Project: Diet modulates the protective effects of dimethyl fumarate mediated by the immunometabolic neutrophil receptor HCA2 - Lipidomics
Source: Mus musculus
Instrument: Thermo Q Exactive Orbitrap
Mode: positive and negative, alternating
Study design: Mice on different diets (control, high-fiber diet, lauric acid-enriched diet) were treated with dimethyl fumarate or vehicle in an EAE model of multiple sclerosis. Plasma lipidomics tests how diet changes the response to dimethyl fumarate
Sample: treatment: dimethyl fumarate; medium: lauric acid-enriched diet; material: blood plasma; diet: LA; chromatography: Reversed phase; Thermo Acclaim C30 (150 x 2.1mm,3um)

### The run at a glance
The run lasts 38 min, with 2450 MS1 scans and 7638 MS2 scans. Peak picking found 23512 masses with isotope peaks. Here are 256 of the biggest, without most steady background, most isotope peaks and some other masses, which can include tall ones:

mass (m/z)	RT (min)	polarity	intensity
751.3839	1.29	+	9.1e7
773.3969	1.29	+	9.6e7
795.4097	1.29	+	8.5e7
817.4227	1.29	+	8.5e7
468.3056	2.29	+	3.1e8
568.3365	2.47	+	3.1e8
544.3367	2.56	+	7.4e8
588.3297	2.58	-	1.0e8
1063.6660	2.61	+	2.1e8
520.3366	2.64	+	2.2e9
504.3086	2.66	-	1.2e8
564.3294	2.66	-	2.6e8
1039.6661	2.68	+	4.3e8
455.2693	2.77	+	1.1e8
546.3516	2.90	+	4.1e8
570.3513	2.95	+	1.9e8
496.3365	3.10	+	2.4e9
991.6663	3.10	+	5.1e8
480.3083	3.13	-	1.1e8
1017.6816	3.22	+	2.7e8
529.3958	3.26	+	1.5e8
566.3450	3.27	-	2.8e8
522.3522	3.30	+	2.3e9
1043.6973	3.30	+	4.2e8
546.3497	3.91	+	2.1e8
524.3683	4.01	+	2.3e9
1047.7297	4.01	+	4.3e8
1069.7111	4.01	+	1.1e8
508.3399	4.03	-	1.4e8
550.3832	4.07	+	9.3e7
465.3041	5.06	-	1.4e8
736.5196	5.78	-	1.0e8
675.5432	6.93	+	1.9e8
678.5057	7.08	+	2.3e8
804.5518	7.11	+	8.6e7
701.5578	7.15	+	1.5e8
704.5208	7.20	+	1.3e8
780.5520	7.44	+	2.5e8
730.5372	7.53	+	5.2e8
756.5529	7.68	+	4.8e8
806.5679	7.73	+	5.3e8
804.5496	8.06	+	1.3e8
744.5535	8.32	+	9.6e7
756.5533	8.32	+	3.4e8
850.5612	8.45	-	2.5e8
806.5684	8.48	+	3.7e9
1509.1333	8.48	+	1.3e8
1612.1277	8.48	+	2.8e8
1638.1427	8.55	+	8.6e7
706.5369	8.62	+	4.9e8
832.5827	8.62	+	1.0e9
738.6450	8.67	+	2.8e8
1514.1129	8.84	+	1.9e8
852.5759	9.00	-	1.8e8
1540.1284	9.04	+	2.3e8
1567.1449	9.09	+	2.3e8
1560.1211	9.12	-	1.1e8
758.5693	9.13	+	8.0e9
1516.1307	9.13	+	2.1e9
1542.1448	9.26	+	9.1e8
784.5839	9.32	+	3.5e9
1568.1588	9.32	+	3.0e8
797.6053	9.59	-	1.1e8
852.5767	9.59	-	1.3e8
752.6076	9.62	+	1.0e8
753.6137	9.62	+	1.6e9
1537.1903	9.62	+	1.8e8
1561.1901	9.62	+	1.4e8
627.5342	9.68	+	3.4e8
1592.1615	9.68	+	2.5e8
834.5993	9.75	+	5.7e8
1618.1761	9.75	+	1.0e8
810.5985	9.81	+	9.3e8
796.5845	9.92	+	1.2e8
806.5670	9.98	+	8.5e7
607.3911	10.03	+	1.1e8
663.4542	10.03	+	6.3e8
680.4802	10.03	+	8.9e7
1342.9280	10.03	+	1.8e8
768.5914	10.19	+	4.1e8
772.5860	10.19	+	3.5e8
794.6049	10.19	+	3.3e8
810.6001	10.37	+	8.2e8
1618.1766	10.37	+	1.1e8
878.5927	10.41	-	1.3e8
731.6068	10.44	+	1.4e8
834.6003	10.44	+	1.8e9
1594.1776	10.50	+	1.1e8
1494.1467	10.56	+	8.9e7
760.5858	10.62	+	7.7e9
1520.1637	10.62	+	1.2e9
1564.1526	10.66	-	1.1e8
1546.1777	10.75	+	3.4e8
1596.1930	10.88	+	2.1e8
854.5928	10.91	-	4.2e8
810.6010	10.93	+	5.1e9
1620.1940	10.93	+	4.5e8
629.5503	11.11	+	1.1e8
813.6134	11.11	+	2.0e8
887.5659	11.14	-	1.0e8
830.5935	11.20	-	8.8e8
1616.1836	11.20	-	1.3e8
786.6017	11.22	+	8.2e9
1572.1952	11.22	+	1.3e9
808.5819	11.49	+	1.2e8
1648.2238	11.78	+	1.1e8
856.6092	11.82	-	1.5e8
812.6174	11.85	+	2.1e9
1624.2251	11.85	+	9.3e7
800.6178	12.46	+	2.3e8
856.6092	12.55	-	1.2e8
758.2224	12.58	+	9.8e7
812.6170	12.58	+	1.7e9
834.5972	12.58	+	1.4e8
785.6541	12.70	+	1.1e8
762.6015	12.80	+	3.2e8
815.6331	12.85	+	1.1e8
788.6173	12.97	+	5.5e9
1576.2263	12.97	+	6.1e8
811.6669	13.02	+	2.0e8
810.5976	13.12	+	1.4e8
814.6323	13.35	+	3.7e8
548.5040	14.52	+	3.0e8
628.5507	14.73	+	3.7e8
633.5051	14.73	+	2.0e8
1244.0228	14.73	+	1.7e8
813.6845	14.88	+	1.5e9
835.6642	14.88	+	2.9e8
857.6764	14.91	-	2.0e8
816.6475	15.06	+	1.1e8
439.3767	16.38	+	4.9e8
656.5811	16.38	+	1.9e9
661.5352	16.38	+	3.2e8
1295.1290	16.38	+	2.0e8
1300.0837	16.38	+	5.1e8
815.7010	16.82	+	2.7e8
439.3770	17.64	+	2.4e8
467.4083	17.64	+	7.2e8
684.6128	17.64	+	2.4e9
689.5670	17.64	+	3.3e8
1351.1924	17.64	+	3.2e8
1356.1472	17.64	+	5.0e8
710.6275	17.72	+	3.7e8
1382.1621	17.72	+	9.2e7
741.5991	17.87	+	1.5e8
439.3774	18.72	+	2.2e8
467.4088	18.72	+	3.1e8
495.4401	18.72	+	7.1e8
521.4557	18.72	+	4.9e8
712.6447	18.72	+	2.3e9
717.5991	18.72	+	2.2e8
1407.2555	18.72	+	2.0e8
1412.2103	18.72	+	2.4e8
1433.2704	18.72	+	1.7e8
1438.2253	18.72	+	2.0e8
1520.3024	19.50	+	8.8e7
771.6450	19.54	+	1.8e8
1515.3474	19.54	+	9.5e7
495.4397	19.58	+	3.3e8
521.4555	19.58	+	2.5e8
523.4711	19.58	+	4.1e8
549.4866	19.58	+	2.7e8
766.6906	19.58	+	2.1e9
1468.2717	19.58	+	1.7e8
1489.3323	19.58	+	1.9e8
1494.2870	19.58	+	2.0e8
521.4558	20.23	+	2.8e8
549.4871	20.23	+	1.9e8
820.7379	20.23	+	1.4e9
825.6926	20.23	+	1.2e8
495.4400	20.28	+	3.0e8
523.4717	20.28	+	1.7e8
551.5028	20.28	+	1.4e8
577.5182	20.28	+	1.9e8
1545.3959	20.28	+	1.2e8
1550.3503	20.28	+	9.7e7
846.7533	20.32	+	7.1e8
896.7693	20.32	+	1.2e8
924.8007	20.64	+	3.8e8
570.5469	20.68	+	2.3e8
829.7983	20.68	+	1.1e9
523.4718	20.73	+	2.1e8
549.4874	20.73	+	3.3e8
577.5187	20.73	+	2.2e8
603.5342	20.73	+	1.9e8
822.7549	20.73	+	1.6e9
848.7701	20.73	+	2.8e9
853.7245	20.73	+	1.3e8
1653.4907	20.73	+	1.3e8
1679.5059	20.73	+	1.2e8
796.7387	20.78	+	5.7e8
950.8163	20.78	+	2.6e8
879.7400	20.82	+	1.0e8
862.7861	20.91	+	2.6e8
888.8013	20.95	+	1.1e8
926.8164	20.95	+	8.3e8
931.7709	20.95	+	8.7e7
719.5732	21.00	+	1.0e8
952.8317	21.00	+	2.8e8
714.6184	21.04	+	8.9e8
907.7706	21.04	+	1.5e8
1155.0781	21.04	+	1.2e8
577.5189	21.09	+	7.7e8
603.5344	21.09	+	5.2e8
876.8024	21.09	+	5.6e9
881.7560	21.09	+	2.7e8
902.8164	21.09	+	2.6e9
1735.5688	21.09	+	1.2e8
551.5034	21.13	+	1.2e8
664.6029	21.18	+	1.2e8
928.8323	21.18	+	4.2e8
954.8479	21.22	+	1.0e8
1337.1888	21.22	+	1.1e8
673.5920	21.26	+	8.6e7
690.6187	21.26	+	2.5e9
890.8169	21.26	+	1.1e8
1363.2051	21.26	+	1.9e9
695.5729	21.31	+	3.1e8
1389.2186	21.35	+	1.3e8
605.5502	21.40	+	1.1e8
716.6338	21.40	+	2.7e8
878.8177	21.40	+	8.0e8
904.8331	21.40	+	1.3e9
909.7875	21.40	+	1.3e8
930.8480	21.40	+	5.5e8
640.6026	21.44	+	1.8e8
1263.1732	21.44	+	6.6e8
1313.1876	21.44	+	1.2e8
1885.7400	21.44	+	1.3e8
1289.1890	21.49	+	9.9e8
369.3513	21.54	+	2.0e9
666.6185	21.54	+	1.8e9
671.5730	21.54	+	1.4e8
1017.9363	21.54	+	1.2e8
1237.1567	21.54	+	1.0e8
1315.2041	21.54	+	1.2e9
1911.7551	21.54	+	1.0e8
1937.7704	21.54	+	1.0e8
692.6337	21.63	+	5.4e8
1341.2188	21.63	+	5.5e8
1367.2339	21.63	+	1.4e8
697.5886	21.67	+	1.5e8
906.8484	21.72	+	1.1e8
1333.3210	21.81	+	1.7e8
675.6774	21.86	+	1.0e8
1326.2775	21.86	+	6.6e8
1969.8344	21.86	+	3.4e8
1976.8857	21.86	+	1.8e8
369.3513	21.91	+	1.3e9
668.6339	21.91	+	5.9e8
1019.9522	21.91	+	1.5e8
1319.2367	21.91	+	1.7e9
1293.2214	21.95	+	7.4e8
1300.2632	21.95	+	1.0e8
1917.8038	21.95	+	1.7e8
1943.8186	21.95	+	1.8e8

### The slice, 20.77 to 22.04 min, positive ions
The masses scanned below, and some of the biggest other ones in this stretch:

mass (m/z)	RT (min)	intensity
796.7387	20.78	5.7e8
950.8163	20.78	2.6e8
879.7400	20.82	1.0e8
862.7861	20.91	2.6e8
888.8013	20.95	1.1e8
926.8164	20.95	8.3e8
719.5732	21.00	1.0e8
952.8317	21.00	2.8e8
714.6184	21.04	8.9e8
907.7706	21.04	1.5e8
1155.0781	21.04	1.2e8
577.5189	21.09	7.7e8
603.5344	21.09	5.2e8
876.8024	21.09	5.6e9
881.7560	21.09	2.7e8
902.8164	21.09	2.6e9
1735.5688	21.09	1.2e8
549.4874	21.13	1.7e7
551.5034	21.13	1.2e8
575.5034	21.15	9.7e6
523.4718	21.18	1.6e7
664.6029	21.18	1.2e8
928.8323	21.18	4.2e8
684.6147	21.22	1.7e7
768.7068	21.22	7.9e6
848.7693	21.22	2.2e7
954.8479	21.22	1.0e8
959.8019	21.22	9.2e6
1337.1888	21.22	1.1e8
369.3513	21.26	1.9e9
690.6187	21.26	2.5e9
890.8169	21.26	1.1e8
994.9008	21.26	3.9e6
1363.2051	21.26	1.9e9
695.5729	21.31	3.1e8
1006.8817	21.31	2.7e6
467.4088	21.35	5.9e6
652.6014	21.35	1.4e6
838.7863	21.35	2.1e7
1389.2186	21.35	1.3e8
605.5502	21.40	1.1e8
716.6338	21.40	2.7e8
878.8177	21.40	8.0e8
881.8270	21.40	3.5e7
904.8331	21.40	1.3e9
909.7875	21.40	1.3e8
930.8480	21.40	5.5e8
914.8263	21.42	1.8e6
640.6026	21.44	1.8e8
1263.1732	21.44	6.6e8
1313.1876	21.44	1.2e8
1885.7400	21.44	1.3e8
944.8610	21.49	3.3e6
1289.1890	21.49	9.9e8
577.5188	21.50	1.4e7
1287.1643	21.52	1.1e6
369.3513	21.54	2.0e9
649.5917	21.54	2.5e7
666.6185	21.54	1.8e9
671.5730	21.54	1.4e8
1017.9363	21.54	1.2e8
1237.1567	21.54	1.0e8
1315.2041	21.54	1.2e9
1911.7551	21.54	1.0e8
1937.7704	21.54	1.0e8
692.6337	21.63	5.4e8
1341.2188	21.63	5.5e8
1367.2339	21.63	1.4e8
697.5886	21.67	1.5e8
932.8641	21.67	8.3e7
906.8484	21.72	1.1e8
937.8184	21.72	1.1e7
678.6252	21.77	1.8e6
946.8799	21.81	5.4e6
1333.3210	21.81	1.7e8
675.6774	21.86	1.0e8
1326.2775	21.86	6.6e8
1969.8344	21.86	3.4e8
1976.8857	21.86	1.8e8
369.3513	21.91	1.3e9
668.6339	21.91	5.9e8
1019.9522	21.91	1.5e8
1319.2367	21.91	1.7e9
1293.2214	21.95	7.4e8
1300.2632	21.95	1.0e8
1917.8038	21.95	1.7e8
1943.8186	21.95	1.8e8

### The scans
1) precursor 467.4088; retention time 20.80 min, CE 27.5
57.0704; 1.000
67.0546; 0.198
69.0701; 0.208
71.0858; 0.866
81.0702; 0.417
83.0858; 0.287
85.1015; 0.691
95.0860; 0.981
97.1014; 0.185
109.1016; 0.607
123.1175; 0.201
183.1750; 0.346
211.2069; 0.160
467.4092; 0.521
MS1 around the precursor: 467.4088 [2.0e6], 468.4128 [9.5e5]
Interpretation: Ion formula probably C29H55O4+.
Peak formulas, by exact mass:
- m/z 467.4092 C29H55O4+ (precursor)
- m/z 211.2069 C14H27O+
- m/z 183.1750 C12H23O+
- m/z 123.1175 C9H15+
- m/z 109.1016 C8H13+
- m/z 97.1014 C7H13+
- m/z 95.0860 C7H11+
- m/z 85.1015 C6H13+
- m/z 83.0858 C6H11+
- m/z 81.0702 C6H9+
- m/z 71.0858 C5H11+
- m/z 69.0701 C5H9+
- m/z 67.0546 C5H7+
- m/z 57.0704 C4H9+

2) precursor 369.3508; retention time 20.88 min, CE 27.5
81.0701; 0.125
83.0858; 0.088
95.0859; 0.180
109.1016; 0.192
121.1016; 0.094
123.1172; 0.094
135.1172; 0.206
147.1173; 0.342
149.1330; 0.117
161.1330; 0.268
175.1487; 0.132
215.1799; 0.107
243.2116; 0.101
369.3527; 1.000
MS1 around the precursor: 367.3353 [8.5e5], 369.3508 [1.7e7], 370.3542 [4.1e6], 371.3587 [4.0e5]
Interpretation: Ion formula C27H45+; adduct and structure open. Confidence 1.00. Likely class: Steroids and steroid derivatives.
Peak formulas, by exact mass:
- m/z 369.3527 C27H45+ (precursor)
- m/z 243.2116 C18H27+
- m/z 215.1799 C16H23+
- m/z 175.1487 C13H19+
- m/z 161.1330 C12H17+
- m/z 149.1330 C11H17+
- m/z 147.1173 C11H15+
- m/z 135.1172 C10H15+
- m/z 123.1172 C9H15+
- m/z 121.1016 C9H13+
- m/z 109.1016 C8H13+
- m/z 95.0859 C7H11+
- m/z 83.0858 C6H11+
- m/z 81.0701 C6H9+

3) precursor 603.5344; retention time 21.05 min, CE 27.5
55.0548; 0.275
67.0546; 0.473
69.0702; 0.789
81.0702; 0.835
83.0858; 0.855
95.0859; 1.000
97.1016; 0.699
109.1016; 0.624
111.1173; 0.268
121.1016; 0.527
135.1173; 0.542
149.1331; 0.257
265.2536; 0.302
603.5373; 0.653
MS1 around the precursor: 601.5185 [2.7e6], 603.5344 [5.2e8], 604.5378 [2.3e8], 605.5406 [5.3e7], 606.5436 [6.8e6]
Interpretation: C39H71O4+; most likely C39H72O5 as [M+H-H2O]+. No structure assigned. Confidence 0.95. Likely class: Glycerolipids.
Peak formulas, by exact mass:
- m/z 603.5373 C39H71O4+ (precursor)
- m/z 265.2536 C18H33O+
- m/z 149.1331 C11H17+
- m/z 135.1173 C10H15+
- m/z 121.1016 C9H13+
- m/z 111.1173 C8H15+
- m/z 109.1016 C8H13+
- m/z 97.1016 C7H13+
- m/z 95.0859 C7H11+
- m/z 83.0858 C6H11+
- m/z 81.0702 C6H9+
- m/z 69.0702 C5H9+
- m/z 67.0546 C5H7+
- m/z 55.0548 C4H7+

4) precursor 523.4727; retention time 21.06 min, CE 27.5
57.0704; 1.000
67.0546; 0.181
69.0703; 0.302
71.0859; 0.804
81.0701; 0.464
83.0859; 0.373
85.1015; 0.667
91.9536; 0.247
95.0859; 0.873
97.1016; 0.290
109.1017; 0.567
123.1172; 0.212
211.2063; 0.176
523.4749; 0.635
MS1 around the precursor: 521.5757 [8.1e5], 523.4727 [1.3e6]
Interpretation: C33H63O4+; most likely C33H64O5 as [M+H-H2O]+. No structure assigned. Confidence 0.94. Likely class: Glycerolipids.
Peak formulas, by exact mass:
- m/z 523.4749 C33H63O4+ (precursor)
- m/z 211.2063 C14H27O+
- m/z 123.1172 C9H15+
- m/z 109.1017 C8H13+
- m/z 97.1016 C7H13+
- m/z 95.0859 C7H11+
- m/z 85.1015 C6H13+
- m/z 83.0859 C6H11+
- m/z 81.0701 C6H9+
- m/z 71.0859 C5H11+
- m/z 69.0703 C5H9+
- m/z 67.0546 C5H7+
- m/z 57.0704 C4H9+

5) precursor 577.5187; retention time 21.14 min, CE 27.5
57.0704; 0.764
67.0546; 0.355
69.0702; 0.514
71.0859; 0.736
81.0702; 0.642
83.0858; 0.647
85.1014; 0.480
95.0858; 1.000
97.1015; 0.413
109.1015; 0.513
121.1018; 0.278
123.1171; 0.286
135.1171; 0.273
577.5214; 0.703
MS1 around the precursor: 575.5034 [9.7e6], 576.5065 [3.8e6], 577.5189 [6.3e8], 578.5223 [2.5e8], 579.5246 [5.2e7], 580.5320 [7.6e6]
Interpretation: Ion formula C37H69O4+; adduct and structure open. Confidence 1.00. Likely class: Glycerolipids.
Peak formulas, by exact mass:
- m/z 577.5214 C37H69O4+ (precursor)
- m/z 135.1171 C10H15+
- m/z 123.1171 C9H15+
- m/z 121.1018 C9H13+
- m/z 109.1015 C8H13+
- m/z 97.1015 C7H13+
- m/z 95.0858 C7H11+
- m/z 85.1014 C6H13+
- m/z 83.0858 C6H11+
- m/z 81.0702 C6H9+
- m/z 71.0859 C5H11+
- m/z 69.0702 C5H9+
- m/z 67.0546 C5H7+
- m/z 57.0704 C4H9+

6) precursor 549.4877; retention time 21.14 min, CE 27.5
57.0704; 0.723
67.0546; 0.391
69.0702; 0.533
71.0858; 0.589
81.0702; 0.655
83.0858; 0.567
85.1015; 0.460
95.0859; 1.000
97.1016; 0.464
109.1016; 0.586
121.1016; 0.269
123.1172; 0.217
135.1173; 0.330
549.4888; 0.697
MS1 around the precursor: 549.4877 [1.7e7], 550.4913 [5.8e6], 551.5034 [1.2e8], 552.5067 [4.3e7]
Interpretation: C35H65O4+; most likely C35H66O5 as [M+H-H2O]+. No structure assigned. Confidence 0.96. Likely class: Glycerolipids.
Peak formulas, by exact mass:
- m/z 549.4888 C35H65O4+ (precursor)
- m/z 135.1173 C10H15+
- m/z 123.1172 C9H15+
- m/z 121.1016 C9H13+
- m/z 109.1016 C8H13+
- m/z 97.1016 C7H13+
- m/z 95.0859 C7H11+
- m/z 85.1015 C6H13+
- m/z 83.0858 C6H11+
- m/z 81.0702 C6H9+
- m/z 71.0858 C5H11+
- m/z 69.0702 C5H9+
- m/z 67.0546 C5H7+
- m/z 57.0704 C4H9+

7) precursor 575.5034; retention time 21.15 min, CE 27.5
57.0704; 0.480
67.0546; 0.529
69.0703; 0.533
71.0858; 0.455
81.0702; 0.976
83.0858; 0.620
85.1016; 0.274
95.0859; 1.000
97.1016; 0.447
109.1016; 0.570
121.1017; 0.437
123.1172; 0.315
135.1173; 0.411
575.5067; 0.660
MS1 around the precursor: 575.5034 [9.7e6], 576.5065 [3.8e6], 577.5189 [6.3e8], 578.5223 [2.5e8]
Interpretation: Ion formula C37H67O4+; adduct and structure open. Confidence 0.99.
Peak formulas, by exact mass:
- m/z 575.5067 C37H67O4+ (precursor)
- m/z 135.1173 C10H15+
- m/z 123.1172 C9H15+
- m/z 121.1017 C9H13+
- m/z 109.1016 C8H13+
- m/z 97.1016 C7H13+
- m/z 95.0859 C7H11+
- m/z 85.1016 C6H13+
- m/z 83.0858 C6H11+
- m/z 81.0702 C6H9+
- m/z 71.0858 C5H11+
- m/z 69.0703 C5H9+
- m/z 67.0546 C5H7+
- m/z 57.0704 C4H9+

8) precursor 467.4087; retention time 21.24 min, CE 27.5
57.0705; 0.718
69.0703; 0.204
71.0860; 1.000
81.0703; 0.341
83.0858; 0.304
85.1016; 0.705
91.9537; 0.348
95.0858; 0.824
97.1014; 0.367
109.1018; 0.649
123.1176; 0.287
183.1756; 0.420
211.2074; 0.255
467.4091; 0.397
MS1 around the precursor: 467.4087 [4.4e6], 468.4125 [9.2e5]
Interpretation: Ion formula probably C29H55O4+.
Peak formulas, by exact mass:
- m/z 467.4091 C29H55O4+ (precursor)
- m/z 211.2074 C14H27O+
- m/z 183.1756 C12H23O+
- m/z 123.1176 C9H15+
- m/z 109.1018 C8H13+
- m/z 97.1014 C7H13+
- m/z 95.0858 C7H11+
- m/z 85.1016 C6H13+
- m/z 83.0858 C6H11+
- m/z 81.0703 C6H9+
- m/z 71.0860 C5H11+
- m/z 69.0703 C5H9+
- m/z 57.0705 C4H9+

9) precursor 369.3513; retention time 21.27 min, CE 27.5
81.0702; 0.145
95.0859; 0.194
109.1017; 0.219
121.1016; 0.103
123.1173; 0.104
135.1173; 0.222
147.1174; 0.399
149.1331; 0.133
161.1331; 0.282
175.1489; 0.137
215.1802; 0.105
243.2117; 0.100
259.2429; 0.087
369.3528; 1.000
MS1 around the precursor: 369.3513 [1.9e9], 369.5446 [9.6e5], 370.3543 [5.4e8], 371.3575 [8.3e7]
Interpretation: Ion formula C27H45+; adduct and structure open. Confidence 1.00. Likely class: Steroids and steroid derivatives.
Peak formulas, by exact mass:
- m/z 369.3528 C27H45+ (precursor)
- m/z 259.2429 C19H31+
- m/z 243.2117 C18H27+
- m/z 215.1802 C16H23+
- m/z 175.1489 C13H19+
- m/z 161.1331 C12H17+
- m/z 149.1331 C11H17+
- m/z 147.1174 C11H15+
- m/z 135.1173 C10H15+
- m/z 123.1173 C9H15+
- m/z 121.1016 C9H13+
- m/z 109.1017 C8H13+
- m/z 95.0859 C7H11+
- m/z 81.0702 C6H9+

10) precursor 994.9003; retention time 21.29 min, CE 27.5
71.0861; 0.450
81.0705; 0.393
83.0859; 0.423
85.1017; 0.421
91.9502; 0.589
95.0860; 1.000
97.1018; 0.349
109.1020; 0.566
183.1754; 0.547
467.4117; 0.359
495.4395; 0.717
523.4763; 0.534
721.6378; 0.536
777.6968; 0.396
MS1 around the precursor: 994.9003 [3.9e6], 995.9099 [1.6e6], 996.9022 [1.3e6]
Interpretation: Ion formula probably C61H120NO8+. Confidence 0.77.
Peak formulas, by exact mass:
- m/z 777.6968 C49H93O6+
- m/z 721.6378 C45H85O6+
- m/z 495.4395 C31H59O4+
- m/z 467.4117 C29H55O4+
- m/z 183.1754 C12H23O+
- m/z 109.1020 C8H13+
- m/z 97.1018 C7H13+
- m/z 95.0860 C7H11+
- m/z 85.1017 C6H13+
- m/z 83.0859 C6H11+
- m/z 81.0705 C6H9+
- m/z 71.0861 C5H11+

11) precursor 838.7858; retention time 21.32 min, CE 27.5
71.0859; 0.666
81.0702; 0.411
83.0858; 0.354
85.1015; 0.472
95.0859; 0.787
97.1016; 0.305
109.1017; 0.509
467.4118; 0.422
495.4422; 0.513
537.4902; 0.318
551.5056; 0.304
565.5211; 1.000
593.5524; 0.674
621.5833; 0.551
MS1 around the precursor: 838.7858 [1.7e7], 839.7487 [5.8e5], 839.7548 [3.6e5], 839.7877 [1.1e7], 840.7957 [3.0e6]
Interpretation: Level 3: TG 49:0 | C52H100O6 | [M+NH4]+. Sum composition; the individual chains are not resolved.
Peak formulas, by exact mass:
- m/z 621.5833 C40H77O4+
- m/z 593.5524 C38H73O4+
- m/z 565.5211 C36H69O4+
- m/z 551.5056 C35H67O4+
- m/z 537.4902 C34H65O4+
- m/z 495.4422 C31H59O4+
- m/z 467.4118 C29H55O4+
- m/z 109.1017 C8H13+
- m/z 97.1016 C7H13+
- m/z 95.0859 C7H11+
- m/z 85.1015 C6H13+
- m/z 83.0858 C6H11+
- m/z 81.0702 C6H9+
- m/z 71.0859 C5H11+

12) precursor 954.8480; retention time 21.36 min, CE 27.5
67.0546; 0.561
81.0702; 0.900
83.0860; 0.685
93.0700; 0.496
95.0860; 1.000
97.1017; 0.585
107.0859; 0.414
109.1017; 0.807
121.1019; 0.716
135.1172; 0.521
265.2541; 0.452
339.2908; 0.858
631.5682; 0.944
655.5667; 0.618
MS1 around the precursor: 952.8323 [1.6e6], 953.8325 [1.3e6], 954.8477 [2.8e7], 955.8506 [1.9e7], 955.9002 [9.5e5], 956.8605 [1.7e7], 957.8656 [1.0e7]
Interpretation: Level 3: TG 58:5 | C61H108O6 | [M+NH4]+. Only the total of carbons and double bonds is known.
Peak formulas, by exact mass:
- m/z 655.5667 C43H75O4+
- m/z 631.5682 C41H75O4+
- m/z 339.2908 C21H39O3+
- m/z 265.2541 C18H33O+
- m/z 135.1172 C10H15+
- m/z 121.1019 C9H13+
- m/z 109.1017 C8H13+
- m/z 107.0859 C8H11+
- m/z 97.1017 C7H13+
- m/z 95.0860 C7H11+
- m/z 93.0700 C7H9+
- m/z 83.0860 C6H11+
- m/z 81.0702 C6H9+
- m/z 67.0546 C5H7+

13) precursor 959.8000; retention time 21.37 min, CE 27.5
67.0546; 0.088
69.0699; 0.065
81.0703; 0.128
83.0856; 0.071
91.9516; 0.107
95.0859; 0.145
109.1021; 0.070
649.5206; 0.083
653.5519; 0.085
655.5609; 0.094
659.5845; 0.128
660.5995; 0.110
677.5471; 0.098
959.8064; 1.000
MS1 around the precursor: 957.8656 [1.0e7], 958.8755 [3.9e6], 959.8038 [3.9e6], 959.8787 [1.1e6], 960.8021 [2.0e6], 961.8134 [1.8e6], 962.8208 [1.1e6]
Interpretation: Appears at about the same time as scan 12, and together they fit one molecule, C61H108O6, as [M+NH4]+ there and [M+Na]+ here. That would make the ion C61H108NaO6+.
Peak formulas, by exact mass:
- m/z 959.8064 C61H108NaO6+ (precursor)
- m/z 655.5609 C41H76NaO4+
- m/z 109.1021 C8H13+
- m/z 95.0859 C7H11+
- m/z 83.0856 C6H11+
- m/z 81.0703 C6H9+
- m/z 69.0699 C5H9+
- m/z 67.0546 C5H7+

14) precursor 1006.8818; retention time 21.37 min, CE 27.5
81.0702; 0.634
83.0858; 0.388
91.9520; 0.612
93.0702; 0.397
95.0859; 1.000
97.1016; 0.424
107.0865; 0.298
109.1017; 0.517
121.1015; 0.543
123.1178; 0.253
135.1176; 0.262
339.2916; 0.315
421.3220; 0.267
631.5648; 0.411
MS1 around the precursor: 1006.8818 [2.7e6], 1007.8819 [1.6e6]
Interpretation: Ion formula C65H116NO6+; adduct and structure open. Confidence 0.98. Likely class: Glycerolipids.
Peak formulas, by exact mass:
- m/z 631.5648 C41H75O4+
- m/z 339.2916 C21H39O3+
- m/z 135.1176 C10H15+
- m/z 123.1178 C9H15+
- m/z 121.1015 C9H13+
- m/z 109.1017 C8H13+
- m/z 107.0865 C8H11+
- m/z 97.1016 C7H13+
- m/z 95.0859 C7H11+
- m/z 93.0702 C7H9+
- m/z 83.0858 C6H11+
- m/z 81.0702 C6H9+

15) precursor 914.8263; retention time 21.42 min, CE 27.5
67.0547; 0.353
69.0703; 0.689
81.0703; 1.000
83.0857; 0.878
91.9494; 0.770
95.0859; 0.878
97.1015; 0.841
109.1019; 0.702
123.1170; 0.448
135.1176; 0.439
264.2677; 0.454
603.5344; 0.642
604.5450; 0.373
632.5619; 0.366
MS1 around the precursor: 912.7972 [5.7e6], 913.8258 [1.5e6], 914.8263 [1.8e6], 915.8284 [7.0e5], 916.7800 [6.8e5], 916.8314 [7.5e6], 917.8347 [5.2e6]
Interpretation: Ion formula C58H108NO6+; adduct and structure open. Confidence 0.99. Likely class: Glycerolipids.
Peak formulas, by exact mass:
- m/z 632.5619 C40H74NO4+
- m/z 603.5344 C39H71O4+
- m/z 264.2677 C18H34N+
- m/z 135.1176 C10H15+
- m/z 123.1170 C9H15+
- m/z 109.1019 C8H13+
- m/z 97.1015 C7H13+
- m/z 95.0859 C7H11+
- m/z 83.0857 C6H11+
- m/z 81.0703 C6H9+
- m/z 69.0703 C5H9+
- m/z 67.0547 C5H7+

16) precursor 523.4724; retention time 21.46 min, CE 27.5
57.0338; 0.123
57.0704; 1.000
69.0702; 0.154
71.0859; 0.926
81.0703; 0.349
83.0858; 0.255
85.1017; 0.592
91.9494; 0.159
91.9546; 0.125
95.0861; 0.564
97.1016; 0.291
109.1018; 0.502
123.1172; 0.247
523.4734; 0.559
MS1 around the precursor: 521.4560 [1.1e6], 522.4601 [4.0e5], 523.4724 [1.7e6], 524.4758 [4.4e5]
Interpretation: C33H63O4+; most likely C33H64O5 as [M+H-H2O]+. No structure assigned. Confidence 0.93. Likely class: Glycerolipids.
Peak formulas, by exact mass:
- m/z 523.4734 C33H63O4+ (precursor)
- m/z 123.1172 C9H15+
- m/z 109.1018 C8H13+
- m/z 97.1016 C7H13+
- m/z 95.0861 C7H11+
- m/z 85.1017 C6H13+
- m/z 83.0858 C6H11+
- m/z 81.0703 C6H9+
- m/z 71.0859 C5H11+
- m/z 69.0702 C5H9+
- m/z 57.0704 C4H9+
- m/z 57.0338 C3H5O+

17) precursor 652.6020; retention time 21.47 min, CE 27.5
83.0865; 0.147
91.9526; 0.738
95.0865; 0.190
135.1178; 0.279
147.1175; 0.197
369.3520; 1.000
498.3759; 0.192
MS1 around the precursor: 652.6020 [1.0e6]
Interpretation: Fragments are those of a cholesteryl ester. Mass fits CE 17:2, C44H74O2, as [M+NH4]+.
Peak formulas, by exact mass:
- m/z 369.3520 C27H45+
- m/z 147.1175 C11H15+
- m/z 135.1178 C10H15+
- m/z 95.0865 C7H11+
- m/z 83.0865 C6H11+

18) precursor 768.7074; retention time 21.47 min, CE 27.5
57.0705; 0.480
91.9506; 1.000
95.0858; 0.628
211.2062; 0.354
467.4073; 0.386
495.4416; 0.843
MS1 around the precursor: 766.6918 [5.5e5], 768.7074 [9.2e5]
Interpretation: Ion formula C47H94NO6+; adduct and structure open. Confidence 0.90. Likely class: Glycerolipids.
Peak formulas, by exact mass:
- m/z 495.4416 C31H59O4+
- m/z 467.4073 C29H55O4+
- m/z 211.2062 C14H27O+
- m/z 95.0858 C7H11+
- m/z 57.0705 C4H9+

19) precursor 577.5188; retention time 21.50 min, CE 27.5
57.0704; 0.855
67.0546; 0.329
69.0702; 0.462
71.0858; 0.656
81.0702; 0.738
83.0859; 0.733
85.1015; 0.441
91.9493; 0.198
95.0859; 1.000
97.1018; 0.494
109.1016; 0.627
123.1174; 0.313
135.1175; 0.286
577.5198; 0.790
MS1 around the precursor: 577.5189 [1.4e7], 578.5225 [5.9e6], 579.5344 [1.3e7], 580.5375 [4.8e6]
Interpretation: Ion formula C37H69O4+; adduct and structure open. Confidence 1.00. Likely class: Glycerolipids.
Peak formulas, by exact mass:
- m/z 577.5198 C37H69O4+ (precursor)
- m/z 135.1175 C10H15+
- m/z 123.1174 C9H15+
- m/z 109.1016 C8H13+
- m/z 97.1018 C7H13+
- m/z 95.0859 C7H11+
- m/z 85.1015 C6H13+
- m/z 83.0859 C6H11+
- m/z 81.0702 C6H9+
- m/z 71.0858 C5H11+
- m/z 69.0702 C5H9+
- m/z 67.0546 C5H7+
- m/z 57.0704 C4H9+

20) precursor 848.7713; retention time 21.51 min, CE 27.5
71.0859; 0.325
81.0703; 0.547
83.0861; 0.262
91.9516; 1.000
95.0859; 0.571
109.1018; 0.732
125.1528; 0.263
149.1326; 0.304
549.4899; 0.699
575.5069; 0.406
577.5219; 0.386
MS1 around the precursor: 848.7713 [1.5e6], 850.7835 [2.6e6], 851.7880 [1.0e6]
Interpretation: Level 3: TG 50:2 | C53H98O6 | [M+NH4]+.
Peak formulas, by exact mass:
- m/z 577.5219 C37H69O4+
- m/z 575.5069 C37H67O4+
- m/z 549.4899 C35H65O4+
- m/z 149.1326 C11H17+
- m/z 109.1018 C8H13+
- m/z 95.0859 C7H11+
- m/z 83.0861 C6H11+
- m/z 81.0703 C6H9+
- m/z 71.0859 C5H11+

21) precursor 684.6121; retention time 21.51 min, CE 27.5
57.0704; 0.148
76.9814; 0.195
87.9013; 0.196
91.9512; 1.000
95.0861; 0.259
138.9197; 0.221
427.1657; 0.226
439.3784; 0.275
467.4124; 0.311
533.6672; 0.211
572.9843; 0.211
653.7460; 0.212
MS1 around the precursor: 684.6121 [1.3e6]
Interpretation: Lipid: TG 38:0 (C41H78O6, [M+NH4]+). Sum composition; the individual chains are not resolved.
Peak formulas, by exact mass:
- m/z 467.4124 C29H55O4+
- m/z 439.3784 C27H51O4+
- m/z 95.0861 C7H11+
- m/z 57.0704 C4H9+

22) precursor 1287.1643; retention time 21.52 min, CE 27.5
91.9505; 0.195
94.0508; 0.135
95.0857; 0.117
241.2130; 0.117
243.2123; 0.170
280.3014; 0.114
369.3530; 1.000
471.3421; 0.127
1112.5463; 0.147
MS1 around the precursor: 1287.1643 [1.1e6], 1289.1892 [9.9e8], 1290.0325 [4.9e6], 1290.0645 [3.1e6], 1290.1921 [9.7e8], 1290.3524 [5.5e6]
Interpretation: Likely the lipid CE 17:2 (C44H74O2, [2M+NH4]+). This ion alone may not settle the call. Confidence 0.73.
Peak formulas, by exact mass:
- m/z 369.3530 C27H45+
- m/z 280.3014 C19H38N+
- m/z 243.2123 C18H27+
- m/z 95.0857 C7H11+
- m/z 94.0508 C2H8NO3+

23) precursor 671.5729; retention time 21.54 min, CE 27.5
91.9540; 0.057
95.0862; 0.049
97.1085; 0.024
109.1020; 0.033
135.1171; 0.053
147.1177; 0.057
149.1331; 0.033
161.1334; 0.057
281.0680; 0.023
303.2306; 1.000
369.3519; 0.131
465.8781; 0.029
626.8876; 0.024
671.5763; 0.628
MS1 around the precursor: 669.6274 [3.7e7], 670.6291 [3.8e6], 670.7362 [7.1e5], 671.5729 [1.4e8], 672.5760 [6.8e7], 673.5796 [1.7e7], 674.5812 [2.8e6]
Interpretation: A weak lead: CE 18:2, C45H76O2, [M+Na]+. Confidence 0.57.
Peak formulas, by exact mass:
- m/z 671.5763 C45H76NaO2+ (precursor)
- m/z 161.1334 C12H17+
- m/z 147.1177 C11H15+
- m/z 135.1171 C10H15+
- m/z 95.0862 C7H11+

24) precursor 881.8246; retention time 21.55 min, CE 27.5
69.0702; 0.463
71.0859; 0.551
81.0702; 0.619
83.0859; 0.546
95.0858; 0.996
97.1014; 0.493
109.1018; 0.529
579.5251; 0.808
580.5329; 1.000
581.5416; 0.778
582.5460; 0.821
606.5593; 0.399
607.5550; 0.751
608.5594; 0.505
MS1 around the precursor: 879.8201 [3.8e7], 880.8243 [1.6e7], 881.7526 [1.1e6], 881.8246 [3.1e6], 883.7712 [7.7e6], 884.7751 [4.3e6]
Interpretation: Small ions: 109.1018 C8H13+, 97.1014 C7H13+, 95.0858 C7H11+, 83.0859 C6H11+, 81.0702 C6H9+, 71.0859 C5H11+, 69.0702 C5H9+. No confident formula. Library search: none.

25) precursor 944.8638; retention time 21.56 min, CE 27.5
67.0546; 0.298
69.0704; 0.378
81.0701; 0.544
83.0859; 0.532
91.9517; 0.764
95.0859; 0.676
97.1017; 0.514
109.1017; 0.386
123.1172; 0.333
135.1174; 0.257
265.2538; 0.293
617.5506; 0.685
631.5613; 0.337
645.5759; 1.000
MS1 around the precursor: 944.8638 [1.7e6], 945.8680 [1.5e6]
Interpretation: Ion formula C60H114NO6+; adduct and structure open. Confidence 1.00. Likely class: Glycerolipids.
Peak formulas, by exact mass:
- m/z 617.5506 C40H73O4+
- m/z 265.2538 C18H33O+
- m/z 135.1174 C10H15+
- m/z 123.1172 C9H15+
- m/z 109.1017 C8H13+
- m/z 97.1017 C7H13+
- m/z 95.0859 C7H11+
- m/z 83.0859 C6H11+
- m/z 81.0701 C6H9+
- m/z 69.0704 C5H9+
- m/z 67.0546 C5H7+

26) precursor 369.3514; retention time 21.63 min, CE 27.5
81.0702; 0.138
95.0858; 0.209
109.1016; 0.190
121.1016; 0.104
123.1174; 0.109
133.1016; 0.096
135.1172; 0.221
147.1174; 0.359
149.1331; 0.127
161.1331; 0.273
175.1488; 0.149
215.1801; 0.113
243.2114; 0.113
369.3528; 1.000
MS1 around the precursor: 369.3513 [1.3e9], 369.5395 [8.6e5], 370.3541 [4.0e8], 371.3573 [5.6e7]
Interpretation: Ion formula C27H45+; adduct and structure open. Confidence 1.00. Likely class: Steroids and steroid derivatives.
Peak formulas, by exact mass:
- m/z 369.3528 C27H45+ (precursor)
- m/z 243.2114 C18H27+
- m/z 215.1801 C16H23+
- m/z 175.1488 C13H19+
- m/z 161.1331 C12H17+
- m/z 149.1331 C11H17+
- m/z 147.1174 C11H15+
- m/z 135.1172 C10H15+
- m/z 133.1016 C10H13+
- m/z 123.1174 C9H15+
- m/z 121.1016 C9H13+
- m/z 109.1016 C8H13+
- m/z 95.0858 C7H11+
- m/z 81.0702 C6H9+

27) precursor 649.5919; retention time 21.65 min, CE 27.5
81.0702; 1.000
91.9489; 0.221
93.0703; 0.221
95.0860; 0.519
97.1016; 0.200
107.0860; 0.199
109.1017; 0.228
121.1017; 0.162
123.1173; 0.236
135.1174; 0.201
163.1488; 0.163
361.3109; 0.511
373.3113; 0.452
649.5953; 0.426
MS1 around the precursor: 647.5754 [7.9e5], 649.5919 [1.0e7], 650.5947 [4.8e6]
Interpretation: Appears at about the same time as scan 23, and together they fit one molecule, C45H76O2, as [M+Na]+ there and [M+H]+ here. A weak lead: CE 18:2, C45H76O2, [M+H]+. Confidence 0.53.
Peak formulas, by exact mass:
- m/z 649.5953 C45H77O2+ (precursor)
- m/z 373.3113 C25H41O2+
- m/z 361.3109 C24H41O2+
- m/z 163.1488 C12H19+
- m/z 135.1174 C10H15+
- m/z 123.1173 C9H15+
- m/z 121.1017 C9H13+
- m/z 109.1017 C8H13+
- m/z 107.0860 C8H11+
- m/z 97.1016 C7H13+
- m/z 95.0860 C7H11+
- m/z 93.0703 C7H9+
- m/z 81.0702 C6H9+

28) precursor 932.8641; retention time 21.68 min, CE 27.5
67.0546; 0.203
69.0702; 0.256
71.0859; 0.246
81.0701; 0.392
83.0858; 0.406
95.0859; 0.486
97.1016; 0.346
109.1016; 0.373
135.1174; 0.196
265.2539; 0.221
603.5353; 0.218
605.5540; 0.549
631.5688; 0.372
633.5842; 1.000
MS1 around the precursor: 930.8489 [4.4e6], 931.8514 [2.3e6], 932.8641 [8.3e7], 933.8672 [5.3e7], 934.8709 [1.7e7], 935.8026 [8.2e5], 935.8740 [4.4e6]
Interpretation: Level 3: TG 56:2 | C59H110O6 | [M+NH4]+. Sum composition; the individual chains are not resolved.
Peak formulas, by exact mass:
- m/z 633.5842 C41H77O4+
- m/z 631.5688 C41H75O4+
- m/z 605.5540 C39H73O4+
- m/z 603.5353 C39H71O4+
- m/z 265.2539 C18H33O+
- m/z 135.1174 C10H15+
- m/z 109.1016 C8H13+
- m/z 97.1016 C7H13+
- m/z 95.0859 C7H11+
- m/z 83.0858 C6H11+
- m/z 81.0701 C6H9+
- m/z 71.0859 C5H11+
- m/z 69.0702 C5H9+
- m/z 67.0546 C5H7+

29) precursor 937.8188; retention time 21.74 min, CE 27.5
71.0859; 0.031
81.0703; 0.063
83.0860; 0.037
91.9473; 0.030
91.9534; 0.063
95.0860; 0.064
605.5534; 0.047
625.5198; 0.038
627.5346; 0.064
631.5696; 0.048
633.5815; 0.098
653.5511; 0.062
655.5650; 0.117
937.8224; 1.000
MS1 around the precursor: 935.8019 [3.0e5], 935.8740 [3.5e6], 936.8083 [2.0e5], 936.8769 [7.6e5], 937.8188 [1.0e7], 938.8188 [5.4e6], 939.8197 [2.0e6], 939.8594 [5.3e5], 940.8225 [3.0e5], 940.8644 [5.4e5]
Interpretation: Comes out with scan 28, and the two masses fit one molecule, C59H110O6, as [M+NH4]+ there and [M+Na]+ here. The ion is then C59H110NaO6+.
Peak formulas, by exact mass:
- m/z 937.8224 C59H110NaO6+ (precursor)
- m/z 653.5511 C41H74NaO4+
- m/z 625.5198 C39H70NaO4+
- m/z 95.0860 C7H11+
- m/z 83.0860 C6H11+
- m/z 81.0703 C6H9+
- m/z 71.0859 C5H11+

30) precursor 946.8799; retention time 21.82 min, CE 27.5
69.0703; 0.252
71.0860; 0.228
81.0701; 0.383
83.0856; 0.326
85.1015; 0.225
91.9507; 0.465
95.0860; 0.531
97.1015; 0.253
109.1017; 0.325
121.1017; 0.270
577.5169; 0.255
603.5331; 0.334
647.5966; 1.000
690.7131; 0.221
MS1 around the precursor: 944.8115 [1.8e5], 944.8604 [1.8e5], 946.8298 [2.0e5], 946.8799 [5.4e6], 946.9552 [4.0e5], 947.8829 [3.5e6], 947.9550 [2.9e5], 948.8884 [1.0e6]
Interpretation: Ion formula C60H116NO6+; adduct and structure open. Confidence 0.99. Likely class: Glycerolipids.
Peak formulas, by exact mass:
- m/z 690.7131 C46H92NO2+
- m/z 647.5966 C42H79O4+
- m/z 603.5331 C39H71O4+
- m/z 577.5169 C37H69O4+
- m/z 121.1017 C9H13+
- m/z 109.1017 C8H13+
- m/z 97.1015 C7H13+
- m/z 95.0860 C7H11+
- m/z 85.1015 C6H13+
- m/z 83.0856 C6H11+
- m/z 81.0701 C6H9+
- m/z 71.0860 C5H11+
- m/z 69.0703 C5H9+

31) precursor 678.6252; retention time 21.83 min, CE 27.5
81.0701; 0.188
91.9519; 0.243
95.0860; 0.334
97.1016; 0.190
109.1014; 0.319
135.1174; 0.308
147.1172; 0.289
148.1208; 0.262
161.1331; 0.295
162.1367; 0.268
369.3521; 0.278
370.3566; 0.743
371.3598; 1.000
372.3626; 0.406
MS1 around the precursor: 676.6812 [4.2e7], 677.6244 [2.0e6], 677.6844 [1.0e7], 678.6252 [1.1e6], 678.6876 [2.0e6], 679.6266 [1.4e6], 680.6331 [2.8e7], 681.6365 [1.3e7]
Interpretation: Small ions: 161.1331 C12H17+, 147.1172 C11H15+, 135.1174 C10H15+, 109.1014 C8H13+, 97.1016 C7H13+, 95.0860 C7H11+, 81.0701 C6H9+. No confident formula. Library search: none. The spectrum may be mixed.

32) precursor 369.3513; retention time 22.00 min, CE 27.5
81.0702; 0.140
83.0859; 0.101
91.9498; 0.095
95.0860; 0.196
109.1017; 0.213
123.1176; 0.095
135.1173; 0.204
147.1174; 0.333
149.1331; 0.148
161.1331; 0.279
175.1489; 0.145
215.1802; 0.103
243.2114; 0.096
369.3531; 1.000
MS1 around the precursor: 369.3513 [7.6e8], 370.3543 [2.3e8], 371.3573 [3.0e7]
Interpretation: Ion formula C27H45+; adduct and structure open. Confidence 1.00. Likely class: Steroids and steroid derivatives.
Peak formulas, by exact mass:
- m/z 369.3531 C27H45+ (precursor)
- m/z 243.2114 C18H27+
- m/z 215.1802 C16H23+
- m/z 175.1489 C13H19+
- m/z 161.1331 C12H17+
- m/z 149.1331 C11H17+
- m/z 147.1174 C11H15+
- m/z 135.1173 C10H15+
- m/z 123.1176 C9H15+
- m/z 109.1017 C8H13+
- m/z 95.0860 C7H11+
- m/z 83.0859 C6H11+
- m/z 81.0702 C6H9+

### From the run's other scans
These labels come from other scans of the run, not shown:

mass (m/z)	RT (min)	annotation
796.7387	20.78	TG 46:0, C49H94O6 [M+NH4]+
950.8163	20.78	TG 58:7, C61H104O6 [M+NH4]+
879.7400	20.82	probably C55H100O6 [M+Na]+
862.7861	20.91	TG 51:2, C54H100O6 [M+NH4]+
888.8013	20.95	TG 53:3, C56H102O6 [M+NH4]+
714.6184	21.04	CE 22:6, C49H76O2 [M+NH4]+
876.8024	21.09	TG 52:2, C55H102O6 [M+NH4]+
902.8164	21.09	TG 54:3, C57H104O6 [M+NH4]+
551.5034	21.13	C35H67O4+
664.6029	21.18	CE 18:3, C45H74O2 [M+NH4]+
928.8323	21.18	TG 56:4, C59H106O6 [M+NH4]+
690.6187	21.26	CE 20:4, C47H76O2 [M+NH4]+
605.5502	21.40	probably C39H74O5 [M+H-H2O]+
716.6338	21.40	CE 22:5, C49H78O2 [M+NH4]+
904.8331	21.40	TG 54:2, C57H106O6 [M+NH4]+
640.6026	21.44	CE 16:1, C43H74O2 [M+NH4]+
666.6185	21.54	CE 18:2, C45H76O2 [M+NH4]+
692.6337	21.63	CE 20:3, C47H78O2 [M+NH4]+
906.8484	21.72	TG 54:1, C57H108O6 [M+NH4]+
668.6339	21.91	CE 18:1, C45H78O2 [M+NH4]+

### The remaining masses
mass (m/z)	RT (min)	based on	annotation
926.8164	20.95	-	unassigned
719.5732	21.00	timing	probably [M+Na]+ of the molecule that gives 714.6184 (CE 22:6)
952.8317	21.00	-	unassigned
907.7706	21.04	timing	probably [M+Na]+ of the molecule that gives 902.8164 (TG 54:3)
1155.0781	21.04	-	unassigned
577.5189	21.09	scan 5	C37H69O4+
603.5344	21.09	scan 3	probably C39H72O5 [M+H-H2O]+
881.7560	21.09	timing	probably [M+Na]+ of the molecule that gives 876.8024 (TG 52:2)
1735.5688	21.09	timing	probably [2M+NH4]+ of the molecule that gives 876.8024 (TG 52:2)
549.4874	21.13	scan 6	probably C35H66O5 [M+H-H2O]+
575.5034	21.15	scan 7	C37H67O4+
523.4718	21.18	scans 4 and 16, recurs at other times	probably C33H64O5 [M+H-H2O]+ (perhaps background, or a peak's tail)
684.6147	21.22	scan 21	TG 38:0, C41H78O6 [M+NH4]+
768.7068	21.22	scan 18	C47H94NO6+
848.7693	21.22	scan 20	TG 50:2, C53H98O6 [M+NH4]+
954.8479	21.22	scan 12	TG 58:5, C61H108O6 [M+NH4]+
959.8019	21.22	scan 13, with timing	probably [M+Na]+ of the molecule that gives 954.8479 (TG 58:5)
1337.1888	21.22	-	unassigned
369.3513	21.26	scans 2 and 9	C27H45+
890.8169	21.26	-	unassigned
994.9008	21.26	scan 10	tentatively C61H120NO8+
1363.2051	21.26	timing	probably [2M+NH4]+ of the molecule that gives 690.6187 (CE 20:4)
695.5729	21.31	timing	probably [M+Na]+ of the molecule that gives 690.6187 (CE 20:4)
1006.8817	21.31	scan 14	C65H116NO6+
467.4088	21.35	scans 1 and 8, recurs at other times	tentatively C29H55O4+ (perhaps background, or a peak's tail)
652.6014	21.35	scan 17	CE 17:2, C44H74O2 [M+NH4]+
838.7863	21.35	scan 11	TG 49:0, C52H100O6 [M+NH4]+
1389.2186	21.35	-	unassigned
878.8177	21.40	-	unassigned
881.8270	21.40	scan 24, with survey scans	probably an isotope peak of 878.8177
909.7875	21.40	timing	probably [M+Na]+ of the molecule that gives 904.8331 (TG 54:2)
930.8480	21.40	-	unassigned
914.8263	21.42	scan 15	C58H108NO6+
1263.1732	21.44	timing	probably [2M+NH4]+ of the molecule that gives 640.6026 (CE 16:1)
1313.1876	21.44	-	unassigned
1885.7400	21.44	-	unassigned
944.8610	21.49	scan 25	C60H114NO6+
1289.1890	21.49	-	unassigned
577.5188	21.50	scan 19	C37H69O4+
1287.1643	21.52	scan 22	likely CE 17:2, C44H74O2 [2M+NH4]+
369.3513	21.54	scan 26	C27H45+
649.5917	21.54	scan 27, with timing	probably [M+H]+ of the molecule that gives 666.6185 (CE 18:2)
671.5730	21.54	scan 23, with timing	probably [M+Na]+ of the molecule that gives 666.6185 (CE 18:2)
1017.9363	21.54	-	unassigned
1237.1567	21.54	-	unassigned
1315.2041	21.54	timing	probably [2M+NH4]+ of the molecule that gives 666.6185 (CE 18:2)
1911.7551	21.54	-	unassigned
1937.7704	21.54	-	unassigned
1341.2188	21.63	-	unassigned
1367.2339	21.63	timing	probably [2M+NH4]+ of the molecule that gives 692.6337 (CE 20:3)
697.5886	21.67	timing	probably [M+Na]+ of the molecule that gives 692.6337 (CE 20:3)
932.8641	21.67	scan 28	TG 56:2, C59H110O6 [M+NH4]+
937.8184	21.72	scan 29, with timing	probably [M+Na]+ of the molecule that gives 932.8641 (TG 56:2)
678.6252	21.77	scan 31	unassigned
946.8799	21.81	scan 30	C60H116NO6+
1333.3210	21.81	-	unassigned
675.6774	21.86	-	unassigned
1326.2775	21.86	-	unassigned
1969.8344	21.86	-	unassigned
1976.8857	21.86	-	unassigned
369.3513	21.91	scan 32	C27H45+
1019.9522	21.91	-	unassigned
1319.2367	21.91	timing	probably [2M+NH4]+ of the molecule that gives 668.6339 (CE 18:1)
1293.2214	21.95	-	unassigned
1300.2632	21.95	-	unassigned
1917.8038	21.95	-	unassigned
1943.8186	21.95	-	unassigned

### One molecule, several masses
- At 21.04 min, 2 masses probably come from one molecule, CE 22:6 (C49H76O2): 714.6184 [M+NH4]+ and 719.5732 [M+Na]+.
- At 21.09 min, 3 masses probably come from one molecule, TG 52:2 (C55H102O6): 876.8024 [M+NH4]+, 881.7560 [M+Na]+ and 1735.5688 [2M+NH4]+.
- At 21.09 min, 2 masses probably come from one molecule, TG 54:3 (C57H104O6): 902.8164 [M+NH4]+ and 907.7706 [M+Na]+.
- At 21.22 min, 2 masses probably come from one molecule, TG 58:5 (C61H108O6): 954.8479 [M+NH4]+ and 959.8019 [M+Na]+.
- At 21.26 min, 3 masses probably come from one molecule, CE 20:4 (C47H76O2): 690.6187 [M+NH4]+, 695.5729 [M+Na]+ and 1363.2051 [2M+NH4]+.
- At 21.40 min, 2 masses probably come from one molecule, TG 54:2 (C57H106O6): 904.8331 [M+NH4]+ and 909.7875 [M+Na]+.
- At 21.44 min, 2 masses probably come from one molecule, CE 16:1 (C43H74O2): 640.6026 [M+NH4]+ and 1263.1732 [2M+NH4]+.
- At 21.54 min, 4 masses probably come from one molecule, CE 18:2 (C45H76O2): 666.6185 [M+NH4]+, 649.5917 [M+H]+, 671.5730 [M+Na]+ and 1315.2041 [2M+NH4]+.
- At 21.63 min, 3 masses probably come from one molecule, CE 20:3 (C47H78O2): 692.6337 [M+NH4]+, 697.5886 [M+Na]+ and 1367.2339 [2M+NH4]+.
- At 21.67 min, 2 masses probably come from one molecule, TG 56:2 (C59H110O6): 932.8641 [M+NH4]+ and 937.8184 [M+Na]+.
- At 21.91 min, 2 masses probably come from one molecule, CE 18:1 (C45H78O2): 668.6339 [M+NH4]+ and 1319.2367 [2M+NH4]+.